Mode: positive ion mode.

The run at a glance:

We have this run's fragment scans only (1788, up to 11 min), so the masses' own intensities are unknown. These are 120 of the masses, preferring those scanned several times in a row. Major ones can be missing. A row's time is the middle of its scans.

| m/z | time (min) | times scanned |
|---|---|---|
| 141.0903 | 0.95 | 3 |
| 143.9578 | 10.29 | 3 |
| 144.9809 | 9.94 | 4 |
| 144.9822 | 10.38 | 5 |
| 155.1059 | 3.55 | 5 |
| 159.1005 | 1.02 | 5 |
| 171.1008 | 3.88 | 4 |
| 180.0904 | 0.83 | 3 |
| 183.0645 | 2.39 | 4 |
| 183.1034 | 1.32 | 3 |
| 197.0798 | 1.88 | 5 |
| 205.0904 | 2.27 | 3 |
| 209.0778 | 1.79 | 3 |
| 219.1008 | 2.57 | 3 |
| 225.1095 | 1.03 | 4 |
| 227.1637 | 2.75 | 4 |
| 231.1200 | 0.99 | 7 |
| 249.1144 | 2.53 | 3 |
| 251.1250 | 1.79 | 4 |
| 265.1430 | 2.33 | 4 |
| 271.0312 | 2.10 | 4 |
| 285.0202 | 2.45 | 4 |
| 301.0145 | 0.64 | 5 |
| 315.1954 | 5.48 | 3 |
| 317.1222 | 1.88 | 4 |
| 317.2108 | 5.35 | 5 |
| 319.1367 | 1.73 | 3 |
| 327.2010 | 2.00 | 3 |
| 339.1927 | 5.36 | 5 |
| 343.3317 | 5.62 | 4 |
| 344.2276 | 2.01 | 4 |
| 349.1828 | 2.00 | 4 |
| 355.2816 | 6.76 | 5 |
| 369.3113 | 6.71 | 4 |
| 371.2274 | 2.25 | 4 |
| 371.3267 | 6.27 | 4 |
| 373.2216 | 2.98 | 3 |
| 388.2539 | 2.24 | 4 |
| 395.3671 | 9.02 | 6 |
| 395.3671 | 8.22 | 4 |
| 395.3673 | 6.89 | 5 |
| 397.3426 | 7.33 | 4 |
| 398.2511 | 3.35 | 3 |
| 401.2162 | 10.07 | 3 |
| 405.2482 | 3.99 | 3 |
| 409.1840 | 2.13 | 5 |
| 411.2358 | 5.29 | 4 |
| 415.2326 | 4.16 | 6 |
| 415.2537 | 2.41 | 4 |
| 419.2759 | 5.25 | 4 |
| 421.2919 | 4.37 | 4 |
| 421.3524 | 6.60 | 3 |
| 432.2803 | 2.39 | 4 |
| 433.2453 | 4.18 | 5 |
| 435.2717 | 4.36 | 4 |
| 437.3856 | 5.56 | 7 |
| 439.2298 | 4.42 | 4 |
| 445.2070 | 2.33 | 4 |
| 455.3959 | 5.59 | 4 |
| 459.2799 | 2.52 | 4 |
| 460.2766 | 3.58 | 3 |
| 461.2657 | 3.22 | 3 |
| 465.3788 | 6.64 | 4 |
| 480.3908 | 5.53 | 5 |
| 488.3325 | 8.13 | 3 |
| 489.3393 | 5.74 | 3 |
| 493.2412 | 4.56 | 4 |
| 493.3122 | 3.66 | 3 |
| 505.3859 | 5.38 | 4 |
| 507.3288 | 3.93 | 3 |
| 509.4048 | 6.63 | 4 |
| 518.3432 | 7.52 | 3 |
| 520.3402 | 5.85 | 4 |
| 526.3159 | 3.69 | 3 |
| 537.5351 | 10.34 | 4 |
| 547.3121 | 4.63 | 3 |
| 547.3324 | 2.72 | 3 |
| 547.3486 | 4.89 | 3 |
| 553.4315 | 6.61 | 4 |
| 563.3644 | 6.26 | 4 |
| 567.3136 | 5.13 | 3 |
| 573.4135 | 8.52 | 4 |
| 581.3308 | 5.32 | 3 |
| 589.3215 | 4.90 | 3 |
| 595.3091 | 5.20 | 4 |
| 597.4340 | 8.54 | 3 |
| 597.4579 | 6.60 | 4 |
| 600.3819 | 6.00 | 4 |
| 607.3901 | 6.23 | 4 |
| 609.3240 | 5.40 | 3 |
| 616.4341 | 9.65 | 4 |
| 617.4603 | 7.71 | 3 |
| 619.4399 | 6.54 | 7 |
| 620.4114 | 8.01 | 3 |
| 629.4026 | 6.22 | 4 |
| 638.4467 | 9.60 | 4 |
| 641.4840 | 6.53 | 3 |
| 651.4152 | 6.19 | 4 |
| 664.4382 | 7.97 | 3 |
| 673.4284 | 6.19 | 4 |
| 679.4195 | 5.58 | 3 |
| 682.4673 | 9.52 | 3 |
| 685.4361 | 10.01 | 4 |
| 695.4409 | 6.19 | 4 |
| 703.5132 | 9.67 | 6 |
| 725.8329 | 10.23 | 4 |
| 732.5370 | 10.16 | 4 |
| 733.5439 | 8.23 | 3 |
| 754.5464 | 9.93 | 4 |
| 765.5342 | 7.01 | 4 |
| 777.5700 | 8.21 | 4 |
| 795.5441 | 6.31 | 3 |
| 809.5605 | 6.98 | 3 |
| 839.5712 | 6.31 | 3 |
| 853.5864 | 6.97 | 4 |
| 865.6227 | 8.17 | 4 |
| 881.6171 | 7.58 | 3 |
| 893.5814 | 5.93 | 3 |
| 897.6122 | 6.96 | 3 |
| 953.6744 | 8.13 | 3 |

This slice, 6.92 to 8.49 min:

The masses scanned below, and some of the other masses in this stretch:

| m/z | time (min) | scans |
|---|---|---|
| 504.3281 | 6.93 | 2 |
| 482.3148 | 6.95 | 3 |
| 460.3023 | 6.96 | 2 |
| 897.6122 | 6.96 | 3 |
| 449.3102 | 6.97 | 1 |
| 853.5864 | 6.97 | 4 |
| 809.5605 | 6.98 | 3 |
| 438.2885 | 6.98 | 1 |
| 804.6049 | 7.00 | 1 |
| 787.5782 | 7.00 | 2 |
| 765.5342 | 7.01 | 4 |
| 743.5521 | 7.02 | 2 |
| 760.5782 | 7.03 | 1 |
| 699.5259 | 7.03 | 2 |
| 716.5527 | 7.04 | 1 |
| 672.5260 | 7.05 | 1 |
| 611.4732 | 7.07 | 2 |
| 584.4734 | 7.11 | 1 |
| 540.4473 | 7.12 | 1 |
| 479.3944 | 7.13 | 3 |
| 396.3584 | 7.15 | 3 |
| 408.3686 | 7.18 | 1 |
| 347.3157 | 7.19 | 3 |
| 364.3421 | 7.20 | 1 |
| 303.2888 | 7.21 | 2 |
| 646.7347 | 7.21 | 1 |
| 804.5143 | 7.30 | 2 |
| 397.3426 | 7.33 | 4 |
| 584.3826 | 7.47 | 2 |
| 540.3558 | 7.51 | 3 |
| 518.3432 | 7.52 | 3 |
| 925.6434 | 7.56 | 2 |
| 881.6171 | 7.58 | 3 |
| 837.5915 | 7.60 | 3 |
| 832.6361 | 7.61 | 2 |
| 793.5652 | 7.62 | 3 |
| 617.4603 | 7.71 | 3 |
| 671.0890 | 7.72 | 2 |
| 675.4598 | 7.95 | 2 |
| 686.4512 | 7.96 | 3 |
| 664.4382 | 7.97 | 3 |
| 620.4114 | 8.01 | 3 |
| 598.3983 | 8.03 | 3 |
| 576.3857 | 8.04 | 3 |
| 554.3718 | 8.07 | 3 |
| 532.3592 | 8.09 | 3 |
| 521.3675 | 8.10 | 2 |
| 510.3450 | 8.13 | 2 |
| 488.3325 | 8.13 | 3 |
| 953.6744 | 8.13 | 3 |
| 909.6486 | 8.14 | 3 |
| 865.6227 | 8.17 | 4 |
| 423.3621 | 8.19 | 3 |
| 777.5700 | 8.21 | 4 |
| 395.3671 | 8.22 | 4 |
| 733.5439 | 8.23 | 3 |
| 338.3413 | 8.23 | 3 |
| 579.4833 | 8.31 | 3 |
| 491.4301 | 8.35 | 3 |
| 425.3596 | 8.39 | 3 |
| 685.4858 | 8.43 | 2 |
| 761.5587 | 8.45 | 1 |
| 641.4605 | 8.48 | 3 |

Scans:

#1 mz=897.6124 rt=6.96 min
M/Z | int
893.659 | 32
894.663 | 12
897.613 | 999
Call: Best ion formula, uncertain: C44H90NaO16+. Another ion of the same compound would help confirm this.

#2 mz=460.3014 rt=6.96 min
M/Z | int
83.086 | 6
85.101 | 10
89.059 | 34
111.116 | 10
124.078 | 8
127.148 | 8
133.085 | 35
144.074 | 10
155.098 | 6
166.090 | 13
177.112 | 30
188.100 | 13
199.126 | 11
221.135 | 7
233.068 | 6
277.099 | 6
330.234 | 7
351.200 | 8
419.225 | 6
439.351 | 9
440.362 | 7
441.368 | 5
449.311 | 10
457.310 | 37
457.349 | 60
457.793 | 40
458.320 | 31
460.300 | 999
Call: Low-mass fragments fit 127.148 C9H19+, 111.116 C8H15+, 89.059 C4H9O2+, 85.101 C6H13+, 83.086 C6H11+. Often a marker: 89.059 (polyethylene glycol unit); isomers are possible.

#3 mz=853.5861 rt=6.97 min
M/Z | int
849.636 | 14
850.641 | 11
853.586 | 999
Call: Best ion formula, uncertain: C42H86NaO15+. Another ion of the same compound would help confirm this.

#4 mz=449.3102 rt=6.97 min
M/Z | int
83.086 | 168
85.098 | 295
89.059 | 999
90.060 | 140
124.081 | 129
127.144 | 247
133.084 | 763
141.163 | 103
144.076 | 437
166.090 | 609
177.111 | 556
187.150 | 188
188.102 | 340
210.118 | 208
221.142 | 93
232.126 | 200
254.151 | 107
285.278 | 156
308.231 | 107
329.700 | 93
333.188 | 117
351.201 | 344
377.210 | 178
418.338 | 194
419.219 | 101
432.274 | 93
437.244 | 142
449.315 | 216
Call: Low-mass fragments fit 144.076 C5H10N3O2+, 141.163 C10H21+, 89.059 C4H9O2+, 83.086 C6H11+. Often a marker: 89.059 (polyethylene glycol unit); isomers are possible.

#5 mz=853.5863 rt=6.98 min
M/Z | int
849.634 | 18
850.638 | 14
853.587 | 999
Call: Best ion formula, uncertain: C42H86NaO15+. Another ion of the same compound would help confirm this.

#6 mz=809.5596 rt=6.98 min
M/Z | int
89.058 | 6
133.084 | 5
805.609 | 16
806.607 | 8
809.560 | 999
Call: Best ion formula, uncertain: C40H82NaO14+. Another ion of the same compound would help confirm this.

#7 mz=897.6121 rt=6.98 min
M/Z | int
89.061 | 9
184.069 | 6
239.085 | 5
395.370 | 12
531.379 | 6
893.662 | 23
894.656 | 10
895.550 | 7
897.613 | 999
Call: Best ion formula, uncertain: C44H90NaO16+. Another ion of the same compound would help confirm this.

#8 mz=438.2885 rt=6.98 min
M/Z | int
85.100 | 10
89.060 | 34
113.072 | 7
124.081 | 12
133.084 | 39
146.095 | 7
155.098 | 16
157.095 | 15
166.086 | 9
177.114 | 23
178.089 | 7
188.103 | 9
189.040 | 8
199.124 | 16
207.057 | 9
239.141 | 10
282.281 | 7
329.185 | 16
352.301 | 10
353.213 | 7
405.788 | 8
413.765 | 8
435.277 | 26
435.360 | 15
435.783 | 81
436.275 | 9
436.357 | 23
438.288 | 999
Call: Low-mass fragments fit 166.086 C9H12NO2+, 89.060 C4H9O2+, 85.100 C6H13+. Often a marker: 89.060 (polyethylene glycol unit); isomers are possible.

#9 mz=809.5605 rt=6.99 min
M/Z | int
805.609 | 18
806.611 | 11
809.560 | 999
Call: Best ion formula, uncertain: C40H82NaO14+. Another ion of the same compound would help confirm this.

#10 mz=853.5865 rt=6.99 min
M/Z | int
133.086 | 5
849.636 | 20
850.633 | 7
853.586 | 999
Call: Best ion formula, uncertain: C42H86NaO15+. Another ion of the same compound would help confirm this.

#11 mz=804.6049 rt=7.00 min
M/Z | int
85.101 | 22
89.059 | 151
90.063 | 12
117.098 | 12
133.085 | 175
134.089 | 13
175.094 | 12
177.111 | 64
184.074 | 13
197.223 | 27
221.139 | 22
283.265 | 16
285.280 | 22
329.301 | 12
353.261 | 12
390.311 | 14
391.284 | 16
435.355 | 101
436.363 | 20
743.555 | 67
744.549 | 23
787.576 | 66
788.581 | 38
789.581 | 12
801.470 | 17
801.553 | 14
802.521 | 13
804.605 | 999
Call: Best ion formula, uncertain: C40H86NO14+. This scan alone may not settle the call. Estimated probability 0.76.

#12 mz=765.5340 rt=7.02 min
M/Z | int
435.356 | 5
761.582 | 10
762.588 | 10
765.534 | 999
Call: Best ion formula, uncertain: C38H78NaO13+. Another ion of the same compound would help confirm this.

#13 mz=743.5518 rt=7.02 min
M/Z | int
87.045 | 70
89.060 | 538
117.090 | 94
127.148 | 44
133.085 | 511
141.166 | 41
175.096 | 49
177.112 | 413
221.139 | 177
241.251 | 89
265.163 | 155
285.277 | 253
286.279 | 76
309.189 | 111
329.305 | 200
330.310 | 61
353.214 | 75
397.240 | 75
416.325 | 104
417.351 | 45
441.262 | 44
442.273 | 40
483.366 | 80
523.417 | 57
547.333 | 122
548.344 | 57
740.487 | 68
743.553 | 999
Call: Low-mass fragments fit 133.085 C6H13O3+, 127.148 C9H19+, 89.060 C4H9O2+. Often a marker: 133.085 (polyethylene glycol unit), 89.060 (polyethylene glycol unit); isomers are possible.

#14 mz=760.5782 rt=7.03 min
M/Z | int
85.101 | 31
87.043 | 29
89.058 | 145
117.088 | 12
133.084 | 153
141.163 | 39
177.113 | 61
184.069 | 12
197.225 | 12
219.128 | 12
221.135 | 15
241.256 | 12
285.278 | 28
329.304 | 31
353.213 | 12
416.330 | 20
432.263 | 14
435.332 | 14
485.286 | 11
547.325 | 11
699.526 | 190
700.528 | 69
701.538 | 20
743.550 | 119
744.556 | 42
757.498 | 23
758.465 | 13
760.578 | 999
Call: Best ion formula, uncertain: C38H82NO13+. This scan alone may not settle the call. Estimated probability 0.77.
Ranked candidates for C38H78O13 [M+NH4]+: CCCCCCCCCCCCCCOCCOCCOCCOCCOCCOCCOCCOCCOCCOCCOCCOCCO: 0.14 | not listed: 0.86

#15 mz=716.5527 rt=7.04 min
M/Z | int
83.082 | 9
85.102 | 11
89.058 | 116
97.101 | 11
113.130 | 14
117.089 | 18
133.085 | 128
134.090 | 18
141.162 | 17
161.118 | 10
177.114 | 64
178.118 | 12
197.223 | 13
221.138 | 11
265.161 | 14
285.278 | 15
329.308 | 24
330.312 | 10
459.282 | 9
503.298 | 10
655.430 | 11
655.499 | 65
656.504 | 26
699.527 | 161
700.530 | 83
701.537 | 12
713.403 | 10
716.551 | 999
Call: Best ion formula, uncertain: C36H78NO12+. This scan alone may not settle the call. Estimated probability 0.79.

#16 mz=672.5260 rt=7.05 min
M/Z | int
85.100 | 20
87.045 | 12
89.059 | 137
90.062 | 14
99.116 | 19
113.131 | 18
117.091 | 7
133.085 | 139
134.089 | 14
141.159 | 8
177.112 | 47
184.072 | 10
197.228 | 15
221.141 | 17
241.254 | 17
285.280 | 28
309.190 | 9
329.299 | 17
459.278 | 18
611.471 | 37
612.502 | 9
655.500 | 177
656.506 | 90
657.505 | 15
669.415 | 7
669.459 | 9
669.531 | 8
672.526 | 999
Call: Assigned ions: 611.471 C32H67O10+, 133.085 C6H13O3+, 113.131 C8H17+, 99.116 C7H15+, 89.059 C4H9O2+, 85.100 C6H13+. Likely formula C34H70O11 ([M+NH4]+, ion C34H74NO11+). Estimated probability 0.94.
Ranked candidates for C34H70O11 [M+NH4]+: CCCCCCCCCCCCCCOCCOCCOCCOCCOCCOCCOCCOCCOCCOCCO: 0.49 | not listed: 0.51

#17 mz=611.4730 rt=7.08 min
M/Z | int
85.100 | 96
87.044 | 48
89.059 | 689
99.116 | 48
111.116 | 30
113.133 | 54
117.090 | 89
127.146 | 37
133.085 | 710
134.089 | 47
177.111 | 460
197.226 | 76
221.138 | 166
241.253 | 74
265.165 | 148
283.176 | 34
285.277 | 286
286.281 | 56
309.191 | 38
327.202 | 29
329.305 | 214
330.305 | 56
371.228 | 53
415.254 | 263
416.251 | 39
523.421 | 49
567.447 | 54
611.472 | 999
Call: Assigned product ions: 133.085 C6H13O3+, 89.059 C4H9O2+. Likely CCCCCCCCCCCCCCOCCOCCOCCOCCOCCOCCOCCOCCOCCO or a close isomer (C32H66O10, [M+H]+). Estimated probability 0.72.

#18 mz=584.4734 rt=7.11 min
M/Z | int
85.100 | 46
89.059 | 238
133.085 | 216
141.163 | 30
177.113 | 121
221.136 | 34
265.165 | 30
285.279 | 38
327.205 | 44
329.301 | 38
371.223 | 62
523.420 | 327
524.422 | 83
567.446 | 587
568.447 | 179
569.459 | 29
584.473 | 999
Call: Assigned product ions: 567.446 C30H63O9+, 523.420 C28H59O8+, 133.085 C6H13O3+, 89.059 C4H9O2+. [M+NH4]+ of C30H62O9; a weak lead is CCCCCCCCCCCCCCOCCOCCOCCOCCOCCOCCOCCOCCO or something close to it. Estimated probability 0.50.

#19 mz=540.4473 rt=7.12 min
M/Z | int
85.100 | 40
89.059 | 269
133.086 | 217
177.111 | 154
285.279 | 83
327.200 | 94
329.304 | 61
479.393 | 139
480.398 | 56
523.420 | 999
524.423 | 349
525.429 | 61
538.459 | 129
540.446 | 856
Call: Best ion formula, uncertain: C28H62NO8+. This scan alone may not settle the call. Estimated probability 0.73.
Ranked candidates for C28H58O8 [M+NH4]+: CCCCCCCCCCCCCCOCCOCCOCCOCCOCCOCCOCCO: 0.24 | not listed: 0.76

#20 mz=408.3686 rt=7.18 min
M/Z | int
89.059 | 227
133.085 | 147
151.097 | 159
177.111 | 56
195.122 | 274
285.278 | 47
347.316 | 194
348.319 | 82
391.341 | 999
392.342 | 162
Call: Best ion formula, uncertain: C22H50NO5+. Another ion of the same compound would help confirm this. Estimated probability 0.76.

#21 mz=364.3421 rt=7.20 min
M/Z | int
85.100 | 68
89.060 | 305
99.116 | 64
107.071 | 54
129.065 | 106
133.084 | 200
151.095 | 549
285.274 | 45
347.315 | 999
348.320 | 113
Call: Best ion formula, uncertain: C20H46NO4+. Another ion of the same compound would help confirm this. Estimated probability 0.84.

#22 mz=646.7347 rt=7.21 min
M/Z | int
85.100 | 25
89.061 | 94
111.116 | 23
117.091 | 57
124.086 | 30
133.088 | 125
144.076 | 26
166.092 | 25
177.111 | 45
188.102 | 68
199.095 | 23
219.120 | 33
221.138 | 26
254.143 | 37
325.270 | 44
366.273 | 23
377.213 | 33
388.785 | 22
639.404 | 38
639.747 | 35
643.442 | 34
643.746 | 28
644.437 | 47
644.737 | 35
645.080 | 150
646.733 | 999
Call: Low-mass fragments fit 144.076 C5H10N3O2+, 124.086 C6H10N3+, 117.091 C6H13O2+, 111.116 C8H15+.

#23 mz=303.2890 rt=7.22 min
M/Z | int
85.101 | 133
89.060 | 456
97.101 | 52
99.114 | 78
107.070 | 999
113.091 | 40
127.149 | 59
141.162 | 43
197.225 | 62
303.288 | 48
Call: Fragment formulas: 197.225 C14H29+, 107.070 C4H11O3+, 97.101 C7H13+, 85.101 C6H13+. [M+H]+ of C18H38O3; a weak lead is 2-(2-tetradecoxyethoxy)ethanol, CCCCCCCCCCCCCCOCCOCCO or something close to it. Estimated probability 0.51.

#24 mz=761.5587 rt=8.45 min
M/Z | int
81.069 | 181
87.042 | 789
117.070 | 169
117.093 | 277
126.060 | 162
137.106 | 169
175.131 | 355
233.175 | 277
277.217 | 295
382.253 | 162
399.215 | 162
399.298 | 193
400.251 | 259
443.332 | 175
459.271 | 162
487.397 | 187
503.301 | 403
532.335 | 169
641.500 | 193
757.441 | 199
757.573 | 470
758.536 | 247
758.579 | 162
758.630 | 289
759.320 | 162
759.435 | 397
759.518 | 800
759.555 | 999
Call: Low-mass fragments fit 117.070 C9H9+, 81.069 C6H9+.

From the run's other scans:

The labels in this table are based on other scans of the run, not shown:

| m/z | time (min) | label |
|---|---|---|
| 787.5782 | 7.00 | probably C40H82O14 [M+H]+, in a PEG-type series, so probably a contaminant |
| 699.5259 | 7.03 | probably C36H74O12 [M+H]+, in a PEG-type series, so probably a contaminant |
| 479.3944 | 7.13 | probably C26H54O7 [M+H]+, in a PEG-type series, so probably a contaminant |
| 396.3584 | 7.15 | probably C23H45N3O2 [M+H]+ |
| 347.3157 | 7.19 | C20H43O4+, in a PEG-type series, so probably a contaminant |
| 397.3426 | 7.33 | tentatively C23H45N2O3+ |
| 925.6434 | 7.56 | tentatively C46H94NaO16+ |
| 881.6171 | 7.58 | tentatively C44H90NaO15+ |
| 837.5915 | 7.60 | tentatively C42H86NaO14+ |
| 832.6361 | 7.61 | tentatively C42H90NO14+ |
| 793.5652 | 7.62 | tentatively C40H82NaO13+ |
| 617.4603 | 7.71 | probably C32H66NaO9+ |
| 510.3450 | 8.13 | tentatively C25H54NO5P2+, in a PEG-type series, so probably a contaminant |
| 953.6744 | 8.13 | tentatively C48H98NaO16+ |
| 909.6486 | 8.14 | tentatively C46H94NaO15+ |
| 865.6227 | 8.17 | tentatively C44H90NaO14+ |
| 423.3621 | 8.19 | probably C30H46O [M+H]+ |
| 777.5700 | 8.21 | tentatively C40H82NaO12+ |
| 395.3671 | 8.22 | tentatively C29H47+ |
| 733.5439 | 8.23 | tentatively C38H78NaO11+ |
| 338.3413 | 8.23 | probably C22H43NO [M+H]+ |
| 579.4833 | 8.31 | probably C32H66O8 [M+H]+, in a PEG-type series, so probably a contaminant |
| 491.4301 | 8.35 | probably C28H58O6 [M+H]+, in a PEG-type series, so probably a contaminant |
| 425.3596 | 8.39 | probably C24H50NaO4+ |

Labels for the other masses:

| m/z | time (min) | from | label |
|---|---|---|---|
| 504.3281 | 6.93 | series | probably a PEG-type polymer or detergent, in a series 44.026 Da apart in neutral mass |
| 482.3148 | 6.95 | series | probably a PEG-type polymer or detergent, in a series 44.026 Da apart in neutral mass |
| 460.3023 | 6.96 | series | probably a PEG-type polymer or detergent, in a series 44.026 Da apart in neutral mass |
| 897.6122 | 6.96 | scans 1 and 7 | tentatively C44H90NaO16+ |
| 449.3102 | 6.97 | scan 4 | unknown |
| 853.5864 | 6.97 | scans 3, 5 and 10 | tentatively C42H86NaO15+ |
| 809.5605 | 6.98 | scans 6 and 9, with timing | probably [M+Na]+ of the molecule that gives 787.5782 (C40H82O14), in a PEG-type series, so probably a contaminant |
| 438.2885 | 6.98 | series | probably a PEG-type polymer or detergent, in a series 44.026 Da apart in neutral mass |
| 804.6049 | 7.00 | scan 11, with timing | probably [M+NH4]+ of the molecule that gives 787.5782 (C40H82O14), in a PEG-type series, so probably a contaminant |
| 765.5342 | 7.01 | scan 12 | tentatively C38H78NaO13+ |
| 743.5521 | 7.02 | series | probably a PEG-type polymer or detergent, in a series 44.026 Da apart in neutral mass |
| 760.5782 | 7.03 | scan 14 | tentatively C38H82NO13+ |
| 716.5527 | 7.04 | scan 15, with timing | probably [M+NH4]+ of the molecule that gives 699.5259 (C36H74O12), in a PEG-type series, so probably a contaminant |
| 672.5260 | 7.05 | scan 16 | probably C34H70O11 [M+NH4]+ |
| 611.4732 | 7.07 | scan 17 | likely CCCCCCCCCCCCCCOCCOCCOCCOCCOCCOCCOCCOCCOCCO or an isomer, C32H66O10 [M+H]+, usually a lab contaminant |
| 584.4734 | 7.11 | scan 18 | tentatively CCCCCCCCCCCCCCOCCOCCOCCOCCOCCOCCOCCOCCO or an isomer, C30H62O9 [M+NH4]+, usually a lab contaminant |
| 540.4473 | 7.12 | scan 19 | tentatively C28H62NO8+ |
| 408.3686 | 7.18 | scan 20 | tentatively C22H50NO5+ |
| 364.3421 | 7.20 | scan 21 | tentatively C20H46NO4+ |
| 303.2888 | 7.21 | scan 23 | tentatively 2-(2-tetradecoxyethoxy)ethanol or an isomer, C18H38O3 [M+H]+, usually a lab contaminant |
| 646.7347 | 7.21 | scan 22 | unknown |
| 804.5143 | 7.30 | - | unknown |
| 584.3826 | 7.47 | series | probably a PEG-type polymer or detergent, in a series 44.026 Da apart in neutral mass |
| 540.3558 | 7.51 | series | probably a PEG-type polymer or detergent, in a series 44.026 Da apart in neutral mass |
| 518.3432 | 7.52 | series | probably a PEG-type polymer or detergent, in a series 44.026 Da apart in neutral mass |
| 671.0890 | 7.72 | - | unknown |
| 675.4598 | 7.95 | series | probably a PEG-type polymer or detergent, in a series 44.026 Da apart in neutral mass |
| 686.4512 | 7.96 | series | probably a PEG-type polymer or detergent, in a series 44.026 Da apart in neutral mass |
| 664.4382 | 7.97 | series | probably a PEG-type polymer or detergent, in a series 44.026 Da apart in neutral mass |
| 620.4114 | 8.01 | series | probably a PEG-type polymer or detergent, in a series 44.026 Da apart in neutral mass |
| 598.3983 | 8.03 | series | probably a PEG-type polymer or detergent, in a series 44.026 Da apart in neutral mass |
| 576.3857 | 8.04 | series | probably a PEG-type polymer or detergent, in a series 44.026 Da apart in neutral mass |
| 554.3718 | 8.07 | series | probably a PEG-type polymer or detergent, in a series 44.026 Da apart in neutral mass |
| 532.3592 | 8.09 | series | probably a PEG-type polymer or detergent, in a series 44.026 Da apart in neutral mass |
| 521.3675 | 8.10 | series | probably a PEG-type polymer or detergent, in a series 44.026 Da apart in neutral mass |
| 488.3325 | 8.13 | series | probably a PEG-type polymer or detergent, in a series 44.026 Da apart in neutral mass |
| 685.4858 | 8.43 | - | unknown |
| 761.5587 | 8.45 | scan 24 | unknown |
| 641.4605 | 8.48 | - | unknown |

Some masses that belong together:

- At 7.00 min, 3 masses probably come from one molecule, C40H82O14, in a PEG-type series, so probably a contaminant: 787.5782 [M+H]+, 809.5605 [M+Na]+ and 804.6049 [M+NH4]+.
- At 7.03 min, 2 masses probably come from one molecule, C36H74O12, in a PEG-type series, so probably a contaminant: 699.5259 [M+H]+ and 716.5527 [M+NH4]+.